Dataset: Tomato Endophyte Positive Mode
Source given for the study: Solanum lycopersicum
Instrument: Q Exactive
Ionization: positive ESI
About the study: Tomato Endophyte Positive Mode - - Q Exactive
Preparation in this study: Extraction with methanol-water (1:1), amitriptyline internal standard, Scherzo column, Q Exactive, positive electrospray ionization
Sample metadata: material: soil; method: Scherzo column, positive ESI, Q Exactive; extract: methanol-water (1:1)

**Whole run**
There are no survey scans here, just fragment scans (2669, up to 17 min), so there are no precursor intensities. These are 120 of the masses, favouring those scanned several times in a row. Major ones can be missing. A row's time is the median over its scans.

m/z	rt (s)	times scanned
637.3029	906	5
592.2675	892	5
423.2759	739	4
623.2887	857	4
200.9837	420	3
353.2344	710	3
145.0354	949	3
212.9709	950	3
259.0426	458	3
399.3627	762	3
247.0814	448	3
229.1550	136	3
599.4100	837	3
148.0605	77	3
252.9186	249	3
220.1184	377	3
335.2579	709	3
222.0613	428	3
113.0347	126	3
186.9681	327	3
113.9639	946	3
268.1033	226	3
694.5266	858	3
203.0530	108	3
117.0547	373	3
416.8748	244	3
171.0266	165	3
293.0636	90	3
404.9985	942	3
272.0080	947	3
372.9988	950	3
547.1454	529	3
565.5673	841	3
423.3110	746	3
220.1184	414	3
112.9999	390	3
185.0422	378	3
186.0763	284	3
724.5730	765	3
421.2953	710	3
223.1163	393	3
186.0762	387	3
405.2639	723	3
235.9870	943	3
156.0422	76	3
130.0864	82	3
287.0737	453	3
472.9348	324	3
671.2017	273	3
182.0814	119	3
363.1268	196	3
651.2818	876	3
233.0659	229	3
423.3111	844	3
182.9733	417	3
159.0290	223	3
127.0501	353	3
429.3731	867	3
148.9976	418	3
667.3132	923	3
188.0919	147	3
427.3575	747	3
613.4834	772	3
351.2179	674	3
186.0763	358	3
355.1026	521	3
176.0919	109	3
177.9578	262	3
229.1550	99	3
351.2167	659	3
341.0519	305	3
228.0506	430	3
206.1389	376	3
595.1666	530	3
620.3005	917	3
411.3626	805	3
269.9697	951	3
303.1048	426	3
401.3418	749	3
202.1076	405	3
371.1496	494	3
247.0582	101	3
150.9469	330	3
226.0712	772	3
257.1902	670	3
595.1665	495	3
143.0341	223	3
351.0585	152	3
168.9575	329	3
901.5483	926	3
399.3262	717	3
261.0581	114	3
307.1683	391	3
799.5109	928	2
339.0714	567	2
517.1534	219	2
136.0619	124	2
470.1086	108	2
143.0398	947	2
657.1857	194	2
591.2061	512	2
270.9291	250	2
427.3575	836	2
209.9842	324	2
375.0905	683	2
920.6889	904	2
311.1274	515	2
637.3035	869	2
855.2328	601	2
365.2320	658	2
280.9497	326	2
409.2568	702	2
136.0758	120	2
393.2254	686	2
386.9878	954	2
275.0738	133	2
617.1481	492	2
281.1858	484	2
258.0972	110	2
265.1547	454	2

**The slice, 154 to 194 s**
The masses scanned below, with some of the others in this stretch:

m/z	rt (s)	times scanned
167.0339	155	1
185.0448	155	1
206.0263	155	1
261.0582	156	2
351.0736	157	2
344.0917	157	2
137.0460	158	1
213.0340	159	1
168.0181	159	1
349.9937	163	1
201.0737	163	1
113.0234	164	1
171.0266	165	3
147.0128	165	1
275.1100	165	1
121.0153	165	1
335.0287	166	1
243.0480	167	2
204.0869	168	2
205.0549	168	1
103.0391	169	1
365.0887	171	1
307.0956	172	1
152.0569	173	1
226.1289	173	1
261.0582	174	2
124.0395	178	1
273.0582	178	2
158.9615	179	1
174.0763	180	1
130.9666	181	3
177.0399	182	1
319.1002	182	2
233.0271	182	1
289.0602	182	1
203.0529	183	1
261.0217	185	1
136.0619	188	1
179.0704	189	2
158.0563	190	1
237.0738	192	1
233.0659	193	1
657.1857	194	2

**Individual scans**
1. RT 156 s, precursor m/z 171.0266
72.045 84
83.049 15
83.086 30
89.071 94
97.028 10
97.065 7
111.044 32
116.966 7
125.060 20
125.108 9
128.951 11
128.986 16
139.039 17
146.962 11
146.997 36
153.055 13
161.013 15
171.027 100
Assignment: Tentative composition C5H8NaO5+. Another ion of the same compound would help confirm this. Much of the strong signal is not assigned to this ion.

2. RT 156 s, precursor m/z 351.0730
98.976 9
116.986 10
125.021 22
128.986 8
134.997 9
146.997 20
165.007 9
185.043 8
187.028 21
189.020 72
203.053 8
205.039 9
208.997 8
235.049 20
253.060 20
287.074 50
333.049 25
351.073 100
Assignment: Likely metal adduct ion.

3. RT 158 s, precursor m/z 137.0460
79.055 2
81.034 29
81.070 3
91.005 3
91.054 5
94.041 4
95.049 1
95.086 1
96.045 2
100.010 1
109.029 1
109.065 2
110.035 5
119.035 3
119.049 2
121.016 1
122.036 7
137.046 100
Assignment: Likely formula C5H4N4O ([M+H]+, ion C5H5N4O+).

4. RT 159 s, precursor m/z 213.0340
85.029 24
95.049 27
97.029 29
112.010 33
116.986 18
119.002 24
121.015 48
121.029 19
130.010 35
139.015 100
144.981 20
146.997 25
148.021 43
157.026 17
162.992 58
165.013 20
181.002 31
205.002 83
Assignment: Small ions: 97.029 C5H5O2+, 95.049 C6H7O+, 85.029 C4H5O2+. No confident formula. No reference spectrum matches.

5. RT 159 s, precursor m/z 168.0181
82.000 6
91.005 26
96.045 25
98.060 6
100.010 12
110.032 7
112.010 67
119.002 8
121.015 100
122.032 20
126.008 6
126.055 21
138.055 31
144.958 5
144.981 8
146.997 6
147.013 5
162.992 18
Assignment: No confident formula. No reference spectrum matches.

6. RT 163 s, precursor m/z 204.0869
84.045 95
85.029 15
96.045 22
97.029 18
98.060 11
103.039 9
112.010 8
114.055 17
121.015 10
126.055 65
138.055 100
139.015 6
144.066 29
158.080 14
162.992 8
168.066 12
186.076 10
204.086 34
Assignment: [M+H-H2O]+ of C8H15NO6; probably N-acetylglucosamine, CC(=O)NC1C(O)OC(CO)C(O)C1O or a near isomer. Class: Organooxygen compounds.
Peaks: 84.045 C4H6NO+ | 85.029 C4H5O2+ | 96.045 C5H6NO+ | 97.029 C5H5O2+ | 98.060 C5H8NO+ | 103.039 C4H7O3+ | 114.055 C5H8NO2+ (C3H6O3 lost) | 126.055 C6H8NO2+ (C2H6O3 lost) | 138.055 C7H8NO2+ | 144.066 C6H10NO3+ (C2H4O2 lost) | 168.066 C8H10NO3+ (2 H2O lost) | 186.076 C8H12NO4+ (H2O lost) | 204.086 C8H14NO5+ precursor
Structure candidates for C8H15NO6 [M+H-H2O]+, most likely first: 44% N-acetylglucosamine, CC(=O)NC1C(O)OC(CO)C(O)C1O | 5% N-Acetyl-D-Mannosamine, CC(=O)NC(C=O)C(O)C(O)C(O)CO | 51% none of these

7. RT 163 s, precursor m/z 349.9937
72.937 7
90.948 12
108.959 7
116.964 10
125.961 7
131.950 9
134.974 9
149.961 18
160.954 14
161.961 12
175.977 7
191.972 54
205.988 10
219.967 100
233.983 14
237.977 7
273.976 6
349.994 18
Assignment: Likely inorganic or metal-containing ion.

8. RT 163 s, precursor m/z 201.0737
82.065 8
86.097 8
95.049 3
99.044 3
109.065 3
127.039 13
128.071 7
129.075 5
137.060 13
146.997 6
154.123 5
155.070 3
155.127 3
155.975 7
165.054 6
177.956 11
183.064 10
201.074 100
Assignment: Precursor loses H2O to 183.064. Small ions: 128.071 C6H10NO2+, 82.065 C5H8N+. No confident formula. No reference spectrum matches.

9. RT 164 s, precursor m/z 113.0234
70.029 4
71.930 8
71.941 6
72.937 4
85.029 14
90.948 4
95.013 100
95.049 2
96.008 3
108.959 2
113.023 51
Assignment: Tentatively 2-Furoic acid, O=C(O)c1ccco1 or a related isomer (C5H4O3, [M+H]+). Class: Furans.
Peaks: 85.029 C4H5O2+ (CO lost) | 95.013 C5H3O2+ (H2O lost) | 113.023 C5H5O3+ precursor
Structure candidates for C5H4O3 [M+H]+, most likely first: 42% 2-Furoic acid, O=C(O)c1ccco1 | 3% 3-Furoic acid, O=C(O)c1ccoc1 | 55% none of these

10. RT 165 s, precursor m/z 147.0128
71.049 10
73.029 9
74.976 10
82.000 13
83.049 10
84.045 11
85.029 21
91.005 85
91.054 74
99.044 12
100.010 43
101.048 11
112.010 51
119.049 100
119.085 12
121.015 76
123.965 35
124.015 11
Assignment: Small ions: 99.044 C5H7O2+, 85.029 C4H5O2+, 83.049 C5H7O+, 73.029 C3H5O2+, 71.049 C4H7O+. No confident formula. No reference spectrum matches.

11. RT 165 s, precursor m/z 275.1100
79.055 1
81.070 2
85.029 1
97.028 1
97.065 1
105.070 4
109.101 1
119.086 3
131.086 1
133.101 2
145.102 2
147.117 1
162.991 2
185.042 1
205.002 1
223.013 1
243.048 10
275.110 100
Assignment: The ion is C10H20NaO7+. A better scan would help confirm this.

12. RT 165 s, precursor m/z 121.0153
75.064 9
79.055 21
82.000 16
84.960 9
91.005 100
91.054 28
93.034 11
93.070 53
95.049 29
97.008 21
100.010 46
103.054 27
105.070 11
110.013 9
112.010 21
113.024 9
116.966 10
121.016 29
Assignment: Precursor loses CH2O to 91.005. No confident formula. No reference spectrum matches.

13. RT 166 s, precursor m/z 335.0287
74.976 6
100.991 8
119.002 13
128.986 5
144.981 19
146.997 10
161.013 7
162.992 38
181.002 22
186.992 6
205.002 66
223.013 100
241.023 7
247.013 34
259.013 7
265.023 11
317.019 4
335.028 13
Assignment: Likely metal adduct ion.

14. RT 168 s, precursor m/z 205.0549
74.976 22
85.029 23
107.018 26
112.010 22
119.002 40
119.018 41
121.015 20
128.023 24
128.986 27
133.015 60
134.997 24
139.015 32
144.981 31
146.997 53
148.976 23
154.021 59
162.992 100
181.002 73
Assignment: Small ions: 85.029 C4H5O2+. No confident formula. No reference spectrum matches.

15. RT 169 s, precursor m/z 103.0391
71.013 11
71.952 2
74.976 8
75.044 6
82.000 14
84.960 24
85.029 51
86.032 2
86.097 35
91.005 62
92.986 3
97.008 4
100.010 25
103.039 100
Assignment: Precursor loses H2O to 85.029, CH4O to 71.013. Small ions: 85.029 C4H5O2+, 75.044 C3H7O2+, 71.013 C3H3O2+. No confident formula. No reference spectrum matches.

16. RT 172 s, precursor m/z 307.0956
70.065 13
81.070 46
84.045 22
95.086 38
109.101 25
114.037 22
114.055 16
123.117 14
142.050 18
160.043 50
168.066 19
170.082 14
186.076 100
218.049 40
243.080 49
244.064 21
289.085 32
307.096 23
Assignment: Tentative composition C11H19N2O6S+.
Peaks: 70.065 C4H8N+ | 81.070 C6H9+ | 84.045 C4H6NO+ | 95.086 C7H11+ | 109.101 C8H13+ | 114.037 C5H8NS+ | 114.055 C5H8NO2+ | 123.117 C9H15+ | 142.050 C6H8NO3+ | 160.043 C6H10NO2S+ | 168.066 C8H10NO3+ | 170.082 C8H12NO3+ | 186.076 C8H12NO4+ | 218.049 C8H12NO4S+ (C3H7NO2 lost) | 243.080 C10H15N2O3S+ (CH2O2 + H2O lost) | 244.064 C10H14NO4S+ (CH5NO2 lost) | 289.085 C11H17N2O5S+ (H2O lost) | 307.096 C11H19N2O6S+ precursor

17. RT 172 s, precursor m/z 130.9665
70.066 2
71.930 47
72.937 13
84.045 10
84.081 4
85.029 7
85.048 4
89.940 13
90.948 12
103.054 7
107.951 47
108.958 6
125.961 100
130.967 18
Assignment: Likely inorganic or metal-containing ion.

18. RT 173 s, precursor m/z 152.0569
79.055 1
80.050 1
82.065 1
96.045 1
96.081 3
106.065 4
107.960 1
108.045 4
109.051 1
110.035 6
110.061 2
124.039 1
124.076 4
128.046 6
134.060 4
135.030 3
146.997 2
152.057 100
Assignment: The ion is C5H6N5O+.

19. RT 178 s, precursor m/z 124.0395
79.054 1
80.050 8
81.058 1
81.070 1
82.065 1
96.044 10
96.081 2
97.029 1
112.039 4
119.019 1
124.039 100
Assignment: Likely formula C6H5NO2 ([M+H]+, ion C6H6NO2+).
Peaks: 80.050 C5H6N+ (CO2 lost) | 96.044 C5H6NO+ (CO lost) | 97.029 C5H5O2+ (HCN lost) | 124.039 C6H6NO2+ precursor

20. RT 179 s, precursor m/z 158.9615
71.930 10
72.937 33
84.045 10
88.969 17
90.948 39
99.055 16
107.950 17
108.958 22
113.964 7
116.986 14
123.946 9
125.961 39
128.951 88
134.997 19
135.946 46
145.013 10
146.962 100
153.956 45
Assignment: Likely salt cluster ion.

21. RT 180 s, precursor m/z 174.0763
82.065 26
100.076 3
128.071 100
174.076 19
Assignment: Likely formula C7H11NO4 ([M+H]+, ion C7H12NO4+). Class: Carboxylic acids and derivatives.
Peaks: 82.065 C5H8N+ (C2H4O4 lost) | 128.071 C6H10NO2+ (CH2O2 lost) | 174.076 C7H12NO4+ precursor

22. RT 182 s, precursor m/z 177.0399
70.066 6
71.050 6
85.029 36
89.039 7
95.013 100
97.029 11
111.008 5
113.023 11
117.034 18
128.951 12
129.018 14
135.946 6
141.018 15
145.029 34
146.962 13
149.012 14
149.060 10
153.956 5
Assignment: Tentatively Ascorbic acid, O=C1OC(C(O)CO)C(O)=C1O or a related isomer (C6H8O6, [M+H]+). A better scan would help confirm this.
Peaks: 71.050 C4H7O+ | 85.029 C4H5O2+ (C2H4O4 lost) | 95.013 C5H3O2+ | 97.029 C5H5O2+ (CH4O4 lost) | 111.008 C5H3O3+ | 113.023 C5H5O3+ (CH2O2 + H2O lost) | 129.018 C5H5O4+ (CH4O2 lost) | 141.018 C6H5O4+ (2 H2O lost)
Structure candidates for C6H8O6 [M+H]+, most likely first: 41% Ascorbic acid, O=C1OC(C(O)CO)C(O)=C1O | 17% O=C1OC(CO)C(O)C(O)C1=O | 4% 4,5-dehydro-glucuronic acid, O=C(O)C1=CC(O)C(O)C(O)O1 | 38% none of these

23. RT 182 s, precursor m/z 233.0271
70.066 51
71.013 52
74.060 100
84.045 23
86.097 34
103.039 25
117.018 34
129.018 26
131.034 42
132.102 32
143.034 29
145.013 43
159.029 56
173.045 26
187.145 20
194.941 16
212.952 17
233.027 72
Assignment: Small ions: 103.039 C4H7O3+, 71.013 C3H3O2+. No confident formula. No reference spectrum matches.

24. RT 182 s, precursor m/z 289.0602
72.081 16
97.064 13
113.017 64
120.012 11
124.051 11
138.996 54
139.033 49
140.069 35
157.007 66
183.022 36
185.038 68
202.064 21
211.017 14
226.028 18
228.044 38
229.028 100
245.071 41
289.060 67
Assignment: Likely formula C9H12N4O5S ([M+H]+, ion C9H13N4O5S+).
Peaks: 72.081 C4H10N+ | 113.017 C4H5N2S+ | 120.012 C3H6NO2S+ | 124.051 C5H6N3O+ | 138.996 C5H3N2OS+ | 139.033 C6H7N2S+ | 140.069 C5H8N4O+• | 157.007 C5H5N2O2S+ | 183.022 C7H7N2O2S+ | 185.038 C7H9N2O2S+ | 202.064 C7H12N3O2S+ (C2HNO3 lost) | 211.017 C8H7N2O3S+ (CH6N2O2 lost) | 226.028 C8H8N3O3S+ (CH5NO2 lost) | 228.044 C8H10N3O3S+ (CH3NO2 lost) | 229.028 C8H9N2O4S+ (CH4N2O lost) | 245.071 C8H13N4O3S+ (CO2 lost) | 289.060 C9H13N4O5S+ precursor

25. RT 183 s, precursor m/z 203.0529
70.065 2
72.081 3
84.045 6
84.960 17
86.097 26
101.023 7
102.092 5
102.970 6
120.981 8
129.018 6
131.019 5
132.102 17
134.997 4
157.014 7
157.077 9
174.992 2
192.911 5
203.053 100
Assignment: Small ions: 157.077 C10H9N2+, 157.014 C6H5O5+, 84.045 C4H6NO+. No confident formula. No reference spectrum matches.

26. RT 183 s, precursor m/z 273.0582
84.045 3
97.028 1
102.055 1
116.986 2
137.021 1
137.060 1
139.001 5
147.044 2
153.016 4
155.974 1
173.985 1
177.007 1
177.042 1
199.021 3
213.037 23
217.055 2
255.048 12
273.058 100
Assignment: Likely formula C9H14O8 ([M+Na]+, ion C9H14NaO8+).
Peaks: 137.021 C5H6NaO3+ | 137.060 C8H9O2+ | 139.001 C4H4NaO4+ | 147.044 C9H7O2+ | 153.016 C5H6NaO4+ | 199.021 C6H8NaO6+ (C3H6O2 lost) | 213.037 C7H10NaO6+ (C2H4O2 lost) | 255.048 C9H12NaO7+ (H2O lost) | 273.058 C9H14NaO8+ precursor

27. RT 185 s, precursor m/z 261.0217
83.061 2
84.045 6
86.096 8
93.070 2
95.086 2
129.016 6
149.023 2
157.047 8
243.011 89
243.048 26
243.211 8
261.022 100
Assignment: Likely formula C7H10O9 ([M+Na]+, ion C7H10NaO9+).
Peaks: 129.016 C3H6NaO4+ | 243.011 C7H8NaO8+ (H2O lost) | 261.022 C7H10NaO9+ precursor

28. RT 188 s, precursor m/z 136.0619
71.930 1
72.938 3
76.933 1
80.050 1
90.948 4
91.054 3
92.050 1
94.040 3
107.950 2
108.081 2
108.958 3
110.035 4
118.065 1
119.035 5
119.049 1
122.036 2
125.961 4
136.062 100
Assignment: The ion is C5H6N5+.

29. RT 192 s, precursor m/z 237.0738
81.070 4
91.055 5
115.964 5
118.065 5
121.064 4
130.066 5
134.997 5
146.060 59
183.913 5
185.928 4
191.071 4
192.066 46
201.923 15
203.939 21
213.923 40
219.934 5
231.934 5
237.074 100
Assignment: Small ions: 130.066 C9H8N+, 118.065 C8H8N+, 91.055 C7H7+, 81.070 C6H9+. No confident formula. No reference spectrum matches.

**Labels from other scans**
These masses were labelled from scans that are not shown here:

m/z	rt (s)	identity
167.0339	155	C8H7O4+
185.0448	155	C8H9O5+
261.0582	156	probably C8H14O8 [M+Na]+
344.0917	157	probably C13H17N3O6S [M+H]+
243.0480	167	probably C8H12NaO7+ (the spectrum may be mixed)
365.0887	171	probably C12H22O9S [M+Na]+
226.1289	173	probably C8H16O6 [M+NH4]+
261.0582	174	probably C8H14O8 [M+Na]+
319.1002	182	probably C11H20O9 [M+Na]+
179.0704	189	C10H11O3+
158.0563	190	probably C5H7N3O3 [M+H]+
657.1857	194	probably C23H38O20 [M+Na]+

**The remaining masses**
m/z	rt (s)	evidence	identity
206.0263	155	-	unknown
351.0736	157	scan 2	probably a metal adduct ion
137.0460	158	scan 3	probably C5H4N4O [M+H]+
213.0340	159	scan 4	unknown
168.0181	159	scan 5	unknown
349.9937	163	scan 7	probably an inorganic or metal-containing ion
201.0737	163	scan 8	unknown
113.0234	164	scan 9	tentatively 2-Furoic acid or an isomer, C5H4O3 [M+H]+
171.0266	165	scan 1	tentatively C5H8NaO5+ (the spectrum may be mixed)
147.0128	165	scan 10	unknown
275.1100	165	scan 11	probably C10H20NaO7+
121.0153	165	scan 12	unknown
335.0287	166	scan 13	probably a metal adduct ion
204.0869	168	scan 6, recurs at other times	likely N-acetylglucosamine or an isomer, C8H15NO6 [M+H-H2O]+ (perhaps background, or a peak's tail)
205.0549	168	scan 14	unknown
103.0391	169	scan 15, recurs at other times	unknown (perhaps background, or a peak's tail)
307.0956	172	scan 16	tentatively C11H19N2O6S+
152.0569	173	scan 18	probably C5H6N5O+
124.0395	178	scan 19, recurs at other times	probably C6H5NO2 [M+H]+ (perhaps background, or a peak's tail)
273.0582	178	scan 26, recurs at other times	probably C9H14O8 [M+Na]+ (perhaps background, or a peak's tail)
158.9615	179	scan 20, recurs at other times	probably a salt cluster ion (perhaps background, or a peak's tail)
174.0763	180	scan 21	probably C7H11NO4 [M+H]+
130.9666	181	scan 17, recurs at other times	probably an inorganic or metal-containing ion (perhaps background, or a peak's tail)
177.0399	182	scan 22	tentatively Ascorbic acid or an isomer, C6H8O6 [M+H]+
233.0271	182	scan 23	unknown
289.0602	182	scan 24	probably C9H12N4O5S [M+H]+
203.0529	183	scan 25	unknown
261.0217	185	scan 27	probably C7H10O9 [M+Na]+
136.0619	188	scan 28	probably C5H6N5+
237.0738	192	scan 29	unknown
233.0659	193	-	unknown